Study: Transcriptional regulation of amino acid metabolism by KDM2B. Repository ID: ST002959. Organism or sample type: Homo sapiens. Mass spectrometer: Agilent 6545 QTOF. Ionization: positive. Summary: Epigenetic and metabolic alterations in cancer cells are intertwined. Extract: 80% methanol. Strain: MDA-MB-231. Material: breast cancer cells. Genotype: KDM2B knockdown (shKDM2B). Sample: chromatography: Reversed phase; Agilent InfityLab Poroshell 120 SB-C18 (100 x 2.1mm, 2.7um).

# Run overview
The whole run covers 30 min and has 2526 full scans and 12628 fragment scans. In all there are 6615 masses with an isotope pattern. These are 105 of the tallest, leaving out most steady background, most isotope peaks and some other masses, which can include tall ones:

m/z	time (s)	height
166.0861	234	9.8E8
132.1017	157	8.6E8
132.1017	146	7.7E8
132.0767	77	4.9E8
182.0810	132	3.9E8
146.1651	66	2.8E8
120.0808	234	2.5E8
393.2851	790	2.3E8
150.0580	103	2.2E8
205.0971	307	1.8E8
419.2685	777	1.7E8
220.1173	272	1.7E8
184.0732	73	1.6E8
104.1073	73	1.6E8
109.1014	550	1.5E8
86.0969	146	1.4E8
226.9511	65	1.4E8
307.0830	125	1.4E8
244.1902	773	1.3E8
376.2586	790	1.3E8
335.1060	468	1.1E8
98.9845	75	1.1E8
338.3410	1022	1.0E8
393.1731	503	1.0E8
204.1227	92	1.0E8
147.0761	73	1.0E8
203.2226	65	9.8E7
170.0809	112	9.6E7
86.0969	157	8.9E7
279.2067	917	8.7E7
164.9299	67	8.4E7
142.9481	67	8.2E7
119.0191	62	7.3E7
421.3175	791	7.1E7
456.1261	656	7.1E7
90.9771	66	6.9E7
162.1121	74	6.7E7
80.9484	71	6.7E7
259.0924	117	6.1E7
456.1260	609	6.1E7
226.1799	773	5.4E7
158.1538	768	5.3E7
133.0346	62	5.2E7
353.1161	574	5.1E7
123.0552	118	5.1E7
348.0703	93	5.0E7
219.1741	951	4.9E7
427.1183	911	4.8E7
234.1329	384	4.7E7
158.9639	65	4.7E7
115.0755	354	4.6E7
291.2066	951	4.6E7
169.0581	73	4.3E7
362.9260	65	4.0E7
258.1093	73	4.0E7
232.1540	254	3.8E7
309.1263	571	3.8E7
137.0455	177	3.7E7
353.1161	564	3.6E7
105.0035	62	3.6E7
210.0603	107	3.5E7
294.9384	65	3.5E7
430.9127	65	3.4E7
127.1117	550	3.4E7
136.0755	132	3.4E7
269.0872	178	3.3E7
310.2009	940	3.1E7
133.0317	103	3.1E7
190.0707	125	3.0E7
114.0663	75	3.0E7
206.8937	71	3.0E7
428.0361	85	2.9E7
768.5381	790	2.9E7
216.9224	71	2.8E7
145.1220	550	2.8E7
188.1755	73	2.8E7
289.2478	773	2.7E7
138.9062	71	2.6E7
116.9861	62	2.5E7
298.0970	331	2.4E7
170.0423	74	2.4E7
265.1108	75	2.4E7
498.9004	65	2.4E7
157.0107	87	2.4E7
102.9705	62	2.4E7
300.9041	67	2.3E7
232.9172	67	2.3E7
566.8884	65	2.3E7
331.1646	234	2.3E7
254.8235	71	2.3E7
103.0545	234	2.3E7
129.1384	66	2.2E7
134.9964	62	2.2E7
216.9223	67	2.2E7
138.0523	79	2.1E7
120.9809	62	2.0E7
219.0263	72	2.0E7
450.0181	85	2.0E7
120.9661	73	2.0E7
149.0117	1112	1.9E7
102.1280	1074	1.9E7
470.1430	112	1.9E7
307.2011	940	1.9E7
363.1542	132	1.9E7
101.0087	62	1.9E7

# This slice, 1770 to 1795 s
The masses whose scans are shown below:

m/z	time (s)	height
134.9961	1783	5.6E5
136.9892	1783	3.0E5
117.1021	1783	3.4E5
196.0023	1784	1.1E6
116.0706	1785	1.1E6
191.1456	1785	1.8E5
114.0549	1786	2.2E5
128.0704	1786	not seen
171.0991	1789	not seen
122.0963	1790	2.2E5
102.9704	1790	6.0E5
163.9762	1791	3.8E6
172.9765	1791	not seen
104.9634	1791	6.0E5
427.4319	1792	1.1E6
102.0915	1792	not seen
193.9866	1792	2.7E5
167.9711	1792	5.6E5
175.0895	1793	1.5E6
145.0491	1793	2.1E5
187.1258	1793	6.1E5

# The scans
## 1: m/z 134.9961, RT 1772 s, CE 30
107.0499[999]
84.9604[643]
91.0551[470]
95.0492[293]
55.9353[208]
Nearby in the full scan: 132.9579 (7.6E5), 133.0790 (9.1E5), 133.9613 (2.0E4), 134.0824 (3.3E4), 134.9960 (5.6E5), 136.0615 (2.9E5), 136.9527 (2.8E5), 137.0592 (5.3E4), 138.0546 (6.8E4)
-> Unknown.

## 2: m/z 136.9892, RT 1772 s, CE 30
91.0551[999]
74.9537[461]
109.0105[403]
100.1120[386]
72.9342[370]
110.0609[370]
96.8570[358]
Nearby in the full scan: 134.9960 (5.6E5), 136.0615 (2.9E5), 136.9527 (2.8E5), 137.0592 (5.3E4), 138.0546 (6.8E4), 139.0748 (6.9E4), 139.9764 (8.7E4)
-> Reads as inorganic or metal-containing ion. A better scan would help confirm this. Confidence 0.78.

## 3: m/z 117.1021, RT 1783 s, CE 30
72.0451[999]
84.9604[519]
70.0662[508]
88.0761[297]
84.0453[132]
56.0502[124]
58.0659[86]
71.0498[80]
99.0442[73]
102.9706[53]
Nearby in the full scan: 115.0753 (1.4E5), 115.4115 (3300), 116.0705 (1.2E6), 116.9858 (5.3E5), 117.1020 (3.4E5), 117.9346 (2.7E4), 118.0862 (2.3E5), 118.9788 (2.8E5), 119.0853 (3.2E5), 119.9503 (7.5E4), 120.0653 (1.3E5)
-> Likely formula C5H12N2O ([M+H]+, ion C5H13N2O+). Confidence 0.90. The spectrum may be mixed.
Assigned peaks:
88.0761 C4H10NO+ (loss of CH3N)
72.0451 C3H6NO+ (loss of C2H7N)
71.0498 C4H7O+ (loss of CH6N2)
70.0662 C4H8N+ (loss of CH5NO)
58.0659 C3H8N+ (loss of C2H5NO)
56.0502 C3H6N+ (loss of C2H7NO)
Structure candidates for C5H12N2O [M+H]+, most likely first:
Tetramethylurea, CN(C)C(=O)N(C)C (0.56)
none of these (0.44)

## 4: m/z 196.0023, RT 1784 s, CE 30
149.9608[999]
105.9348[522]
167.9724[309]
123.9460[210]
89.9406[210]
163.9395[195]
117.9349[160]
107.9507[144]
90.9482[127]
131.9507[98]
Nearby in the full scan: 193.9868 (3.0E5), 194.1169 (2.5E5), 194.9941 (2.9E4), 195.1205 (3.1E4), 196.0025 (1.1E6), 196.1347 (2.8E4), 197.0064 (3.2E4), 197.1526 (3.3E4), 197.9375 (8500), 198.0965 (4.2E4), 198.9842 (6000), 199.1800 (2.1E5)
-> Reads as inorganic or metal-containing ion. Confidence 0.80.

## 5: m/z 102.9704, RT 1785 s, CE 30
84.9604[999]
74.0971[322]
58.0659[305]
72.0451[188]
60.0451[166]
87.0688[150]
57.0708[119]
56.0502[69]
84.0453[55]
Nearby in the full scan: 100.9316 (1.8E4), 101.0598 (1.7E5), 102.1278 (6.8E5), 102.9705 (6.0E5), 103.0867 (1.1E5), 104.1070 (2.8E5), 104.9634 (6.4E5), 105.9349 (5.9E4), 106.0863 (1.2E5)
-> Precursor loses H2O to 84.9604.

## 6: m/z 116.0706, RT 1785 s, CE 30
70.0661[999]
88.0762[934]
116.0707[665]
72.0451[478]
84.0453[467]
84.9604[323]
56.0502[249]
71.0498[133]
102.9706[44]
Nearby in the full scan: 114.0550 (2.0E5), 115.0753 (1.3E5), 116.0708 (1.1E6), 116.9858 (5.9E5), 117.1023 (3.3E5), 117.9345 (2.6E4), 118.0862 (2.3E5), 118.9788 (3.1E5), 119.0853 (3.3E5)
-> Likely formula C5H9NO2 ([M+H]+, ion C5H10NO2+). Confidence 0.77.
Assigned peaks:
116.0707 precursor
88.0762 C4H10NO+ (loss of CO)
84.0453 C4H6NO+ (loss of CH4O)
72.0451 C3H6NO+ (loss of C2H4O)
71.0498 C4H7O+ (loss of CH3NO)
70.0661 C4H8N+ (loss of CH2O2)
56.0502 C3H6N+ (loss of C2H4O2)

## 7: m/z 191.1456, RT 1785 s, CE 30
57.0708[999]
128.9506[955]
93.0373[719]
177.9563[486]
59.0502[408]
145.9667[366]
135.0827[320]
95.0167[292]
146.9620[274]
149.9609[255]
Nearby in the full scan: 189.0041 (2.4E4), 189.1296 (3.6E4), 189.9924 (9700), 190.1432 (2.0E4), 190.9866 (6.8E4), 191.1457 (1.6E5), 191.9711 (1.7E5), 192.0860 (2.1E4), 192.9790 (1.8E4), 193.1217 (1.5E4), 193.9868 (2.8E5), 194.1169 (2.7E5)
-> Precursor loses C4H8 to 135.0827.

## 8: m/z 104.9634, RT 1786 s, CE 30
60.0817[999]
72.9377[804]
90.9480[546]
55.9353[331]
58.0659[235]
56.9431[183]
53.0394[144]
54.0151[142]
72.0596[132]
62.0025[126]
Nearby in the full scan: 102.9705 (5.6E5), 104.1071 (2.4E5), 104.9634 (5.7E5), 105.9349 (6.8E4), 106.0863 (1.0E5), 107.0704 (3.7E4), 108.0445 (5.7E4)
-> Likely iron adduct ion: FeCH5O2+. Confidence 0.97.

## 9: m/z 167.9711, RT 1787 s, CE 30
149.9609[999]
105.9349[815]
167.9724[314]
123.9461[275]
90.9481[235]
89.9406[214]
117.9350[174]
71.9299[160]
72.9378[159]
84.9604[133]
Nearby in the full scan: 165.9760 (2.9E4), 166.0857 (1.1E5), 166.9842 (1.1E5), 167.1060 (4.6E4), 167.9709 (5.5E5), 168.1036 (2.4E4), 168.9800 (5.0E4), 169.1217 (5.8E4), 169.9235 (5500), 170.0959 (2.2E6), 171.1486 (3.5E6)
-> Reads as inorganic or metal-containing ion. Confidence 0.80.

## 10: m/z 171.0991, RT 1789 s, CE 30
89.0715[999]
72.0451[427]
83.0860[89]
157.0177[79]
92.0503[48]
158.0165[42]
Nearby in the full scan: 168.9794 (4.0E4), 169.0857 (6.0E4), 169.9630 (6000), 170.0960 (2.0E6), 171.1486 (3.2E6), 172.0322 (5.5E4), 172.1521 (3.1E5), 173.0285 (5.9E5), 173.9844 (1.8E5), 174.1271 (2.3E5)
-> Best ion formula, uncertain: C12H12N+. What was isolated is the M+1 isotope of that ion.

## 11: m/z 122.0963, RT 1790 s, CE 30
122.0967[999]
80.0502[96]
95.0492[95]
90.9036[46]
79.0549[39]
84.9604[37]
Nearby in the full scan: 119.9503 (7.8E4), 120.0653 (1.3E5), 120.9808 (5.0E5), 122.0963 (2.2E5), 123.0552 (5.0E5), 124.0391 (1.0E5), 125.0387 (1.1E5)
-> Best ion formula, uncertain: C8H12N+.

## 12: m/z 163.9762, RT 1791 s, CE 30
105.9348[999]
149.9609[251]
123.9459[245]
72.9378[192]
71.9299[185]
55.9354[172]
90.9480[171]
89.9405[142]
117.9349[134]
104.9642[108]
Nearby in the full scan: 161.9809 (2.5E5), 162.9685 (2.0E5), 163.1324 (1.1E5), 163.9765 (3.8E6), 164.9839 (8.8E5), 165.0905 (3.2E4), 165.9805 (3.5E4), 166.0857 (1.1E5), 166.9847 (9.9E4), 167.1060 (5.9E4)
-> Reads as inorganic or metal-containing ion. Confidence 0.80.

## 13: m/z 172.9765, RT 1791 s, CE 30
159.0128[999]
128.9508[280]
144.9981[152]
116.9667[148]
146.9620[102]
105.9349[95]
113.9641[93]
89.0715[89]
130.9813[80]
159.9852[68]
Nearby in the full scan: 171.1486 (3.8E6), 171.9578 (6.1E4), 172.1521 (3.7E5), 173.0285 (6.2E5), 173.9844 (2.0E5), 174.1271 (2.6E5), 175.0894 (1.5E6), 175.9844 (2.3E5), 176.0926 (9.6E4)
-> Reads as inorganic or metal-containing ion. Confidence 0.80.

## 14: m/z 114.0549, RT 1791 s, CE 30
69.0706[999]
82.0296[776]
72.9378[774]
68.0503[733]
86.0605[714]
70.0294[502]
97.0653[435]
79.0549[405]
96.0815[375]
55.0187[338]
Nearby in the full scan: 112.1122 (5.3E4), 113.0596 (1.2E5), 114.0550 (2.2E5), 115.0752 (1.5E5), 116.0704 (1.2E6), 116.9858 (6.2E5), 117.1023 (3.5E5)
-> Best ion formula, uncertain: C5H8NO2+. Possibly formed in the source.

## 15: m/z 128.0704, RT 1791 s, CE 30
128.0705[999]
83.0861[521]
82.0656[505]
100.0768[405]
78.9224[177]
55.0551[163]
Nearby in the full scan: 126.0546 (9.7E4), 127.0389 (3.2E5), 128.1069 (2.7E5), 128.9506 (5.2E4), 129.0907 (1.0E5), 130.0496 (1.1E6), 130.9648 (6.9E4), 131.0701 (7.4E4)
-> Likely formula C6H9NO2 ([M+H]+, ion C6H10NO2+). Confidence 0.71. Class: Carboxylic acids and derivatives.
Assigned peaks:
128.0705 precursor
100.0768 C5H10NO+ (loss of CO)
82.0656 C5H8N+ (loss of CH2O2)
55.0551 C4H7+ (loss of C2H3NO2)

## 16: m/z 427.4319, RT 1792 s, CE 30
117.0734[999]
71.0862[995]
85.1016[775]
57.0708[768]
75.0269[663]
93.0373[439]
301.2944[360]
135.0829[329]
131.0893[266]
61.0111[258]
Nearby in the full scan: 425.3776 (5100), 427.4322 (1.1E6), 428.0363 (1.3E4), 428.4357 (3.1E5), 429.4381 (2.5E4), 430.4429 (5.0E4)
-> Tentative formulas, best first: C28H59S+, score 0.10. Small ions: 85.1016 C6H13+, 71.0862 C5H11+.

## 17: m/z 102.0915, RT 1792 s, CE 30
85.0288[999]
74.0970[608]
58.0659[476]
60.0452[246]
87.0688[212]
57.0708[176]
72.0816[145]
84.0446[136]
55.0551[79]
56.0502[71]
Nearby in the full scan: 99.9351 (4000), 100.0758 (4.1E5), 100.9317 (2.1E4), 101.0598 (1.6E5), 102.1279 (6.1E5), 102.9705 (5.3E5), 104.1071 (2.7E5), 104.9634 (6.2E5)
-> The ion is C5H12NO+. Confidence 0.93.
Assigned peaks:
74.0970 C4H12N+ (loss of CO)
72.0816 C4H10N+ (loss of CH2O)
60.0452 C2H6NO+ (loss of C3H6)
58.0659 C3H8N+ (loss of C2H4O)
57.0708 C4H9+ (loss of CH3NO)
56.0502 C3H6N+ (loss of C2H6O)
55.0551 C4H7+ (loss of CH5NO)

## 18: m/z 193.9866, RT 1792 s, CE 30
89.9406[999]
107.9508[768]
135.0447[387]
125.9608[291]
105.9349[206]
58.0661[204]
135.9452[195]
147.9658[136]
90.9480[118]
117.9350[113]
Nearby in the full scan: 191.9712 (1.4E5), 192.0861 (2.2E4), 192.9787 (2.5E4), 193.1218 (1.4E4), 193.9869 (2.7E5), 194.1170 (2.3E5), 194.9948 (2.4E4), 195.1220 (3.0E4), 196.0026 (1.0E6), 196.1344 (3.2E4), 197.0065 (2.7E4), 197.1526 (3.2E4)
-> Reads as inorganic or metal-containing ion. Confidence 0.80.

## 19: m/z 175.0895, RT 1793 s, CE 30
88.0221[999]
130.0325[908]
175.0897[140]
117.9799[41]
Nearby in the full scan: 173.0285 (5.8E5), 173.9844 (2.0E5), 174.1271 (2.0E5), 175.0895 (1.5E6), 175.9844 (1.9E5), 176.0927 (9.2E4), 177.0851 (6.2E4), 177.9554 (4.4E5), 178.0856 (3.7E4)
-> Likely formula C7H14N2OS ([M+H]+, ion C7H15N2OS+). Confidence 0.89.
Assigned peaks:
175.0897 precursor
130.0325 C5H8NOS+ (loss of C2H7N)
88.0221 C3H6NS+ (loss of C4H9NO)
Structure candidates for C7H14N2OS [M+H]+, most likely first:
N,N-dimethylmorpholine-4-carbothioamide, CN(C)C(=S)N1CCOCC1 (0.36)
none of these (0.64)

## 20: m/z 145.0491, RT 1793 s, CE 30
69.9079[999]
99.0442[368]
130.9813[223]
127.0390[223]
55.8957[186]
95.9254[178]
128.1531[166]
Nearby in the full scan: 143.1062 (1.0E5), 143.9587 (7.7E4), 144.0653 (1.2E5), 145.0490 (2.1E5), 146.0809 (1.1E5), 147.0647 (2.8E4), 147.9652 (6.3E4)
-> The ion is C6H9O4+. Possibly formed in the source. Some main peaks are unassigned, so the spectrum may be mixed.

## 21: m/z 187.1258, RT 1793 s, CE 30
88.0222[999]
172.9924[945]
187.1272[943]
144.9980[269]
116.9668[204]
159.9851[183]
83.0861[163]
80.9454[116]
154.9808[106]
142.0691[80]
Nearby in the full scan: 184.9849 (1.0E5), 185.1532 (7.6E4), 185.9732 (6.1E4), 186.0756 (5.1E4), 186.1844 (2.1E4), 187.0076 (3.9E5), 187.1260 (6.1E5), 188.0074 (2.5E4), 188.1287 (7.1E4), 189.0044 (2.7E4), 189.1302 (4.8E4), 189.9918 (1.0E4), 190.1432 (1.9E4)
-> Likely formula C9H18N2S ([M+H]+, ion C9H19N2S+).

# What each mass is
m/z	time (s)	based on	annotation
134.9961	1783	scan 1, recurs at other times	unknown (perhaps background, or a peak's tail)
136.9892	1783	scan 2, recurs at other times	probably an inorganic or metal-containing ion (perhaps background, or a peak's tail)
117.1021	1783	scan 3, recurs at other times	probably C5H12N2O [M+H]+ (the spectrum may be mixed) (perhaps background, or a peak's tail)
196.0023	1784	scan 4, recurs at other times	probably an inorganic or metal-containing ion (perhaps background, or a peak's tail)
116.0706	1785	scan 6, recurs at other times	probably C5H9NO2 [M+H]+ (perhaps background, or a peak's tail)
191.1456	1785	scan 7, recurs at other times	unknown (perhaps background, or a peak's tail)
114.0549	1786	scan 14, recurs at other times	tentatively C5H8NO2+ (perhaps background, or a peak's tail)
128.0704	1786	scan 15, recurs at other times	probably C6H9NO2 [M+H]+ (not in the survey scan, so doubtful) (perhaps background, or a peak's tail)
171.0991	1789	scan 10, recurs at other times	perhaps an isotope peak of C12H12N+ (not in the survey scan, so doubtful) (perhaps background, or a peak's tail)
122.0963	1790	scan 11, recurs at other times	tentatively C8H12N+ (perhaps background, or a peak's tail)
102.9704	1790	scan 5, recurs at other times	unknown (perhaps background, or a peak's tail)
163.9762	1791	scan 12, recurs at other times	probably an inorganic or metal-containing ion (perhaps background, or a peak's tail)
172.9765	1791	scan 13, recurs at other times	probably an inorganic or metal-containing ion (not in the survey scan, so doubtful) (perhaps background, or a peak's tail)
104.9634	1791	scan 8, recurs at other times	probably an iron adduct ion (perhaps background, or a peak's tail)
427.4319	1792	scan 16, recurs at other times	unknown (perhaps background, or a peak's tail)
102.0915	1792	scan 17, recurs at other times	C5H12NO+ (not in the survey scan, so doubtful) (perhaps background, or a peak's tail)
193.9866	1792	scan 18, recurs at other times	probably an inorganic or metal-containing ion (perhaps background, or a peak's tail)
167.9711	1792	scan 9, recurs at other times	probably an inorganic or metal-containing ion (perhaps background, or a peak's tail)
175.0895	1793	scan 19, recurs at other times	probably C7H14N2OS [M+H]+ (perhaps background, or a peak's tail)
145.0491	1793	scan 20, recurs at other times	probably C6H9O4+ (the spectrum may be mixed) (perhaps background, or a peak's tail)
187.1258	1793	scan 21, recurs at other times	probably C9H18N2S [M+H]+ (perhaps background, or a peak's tail)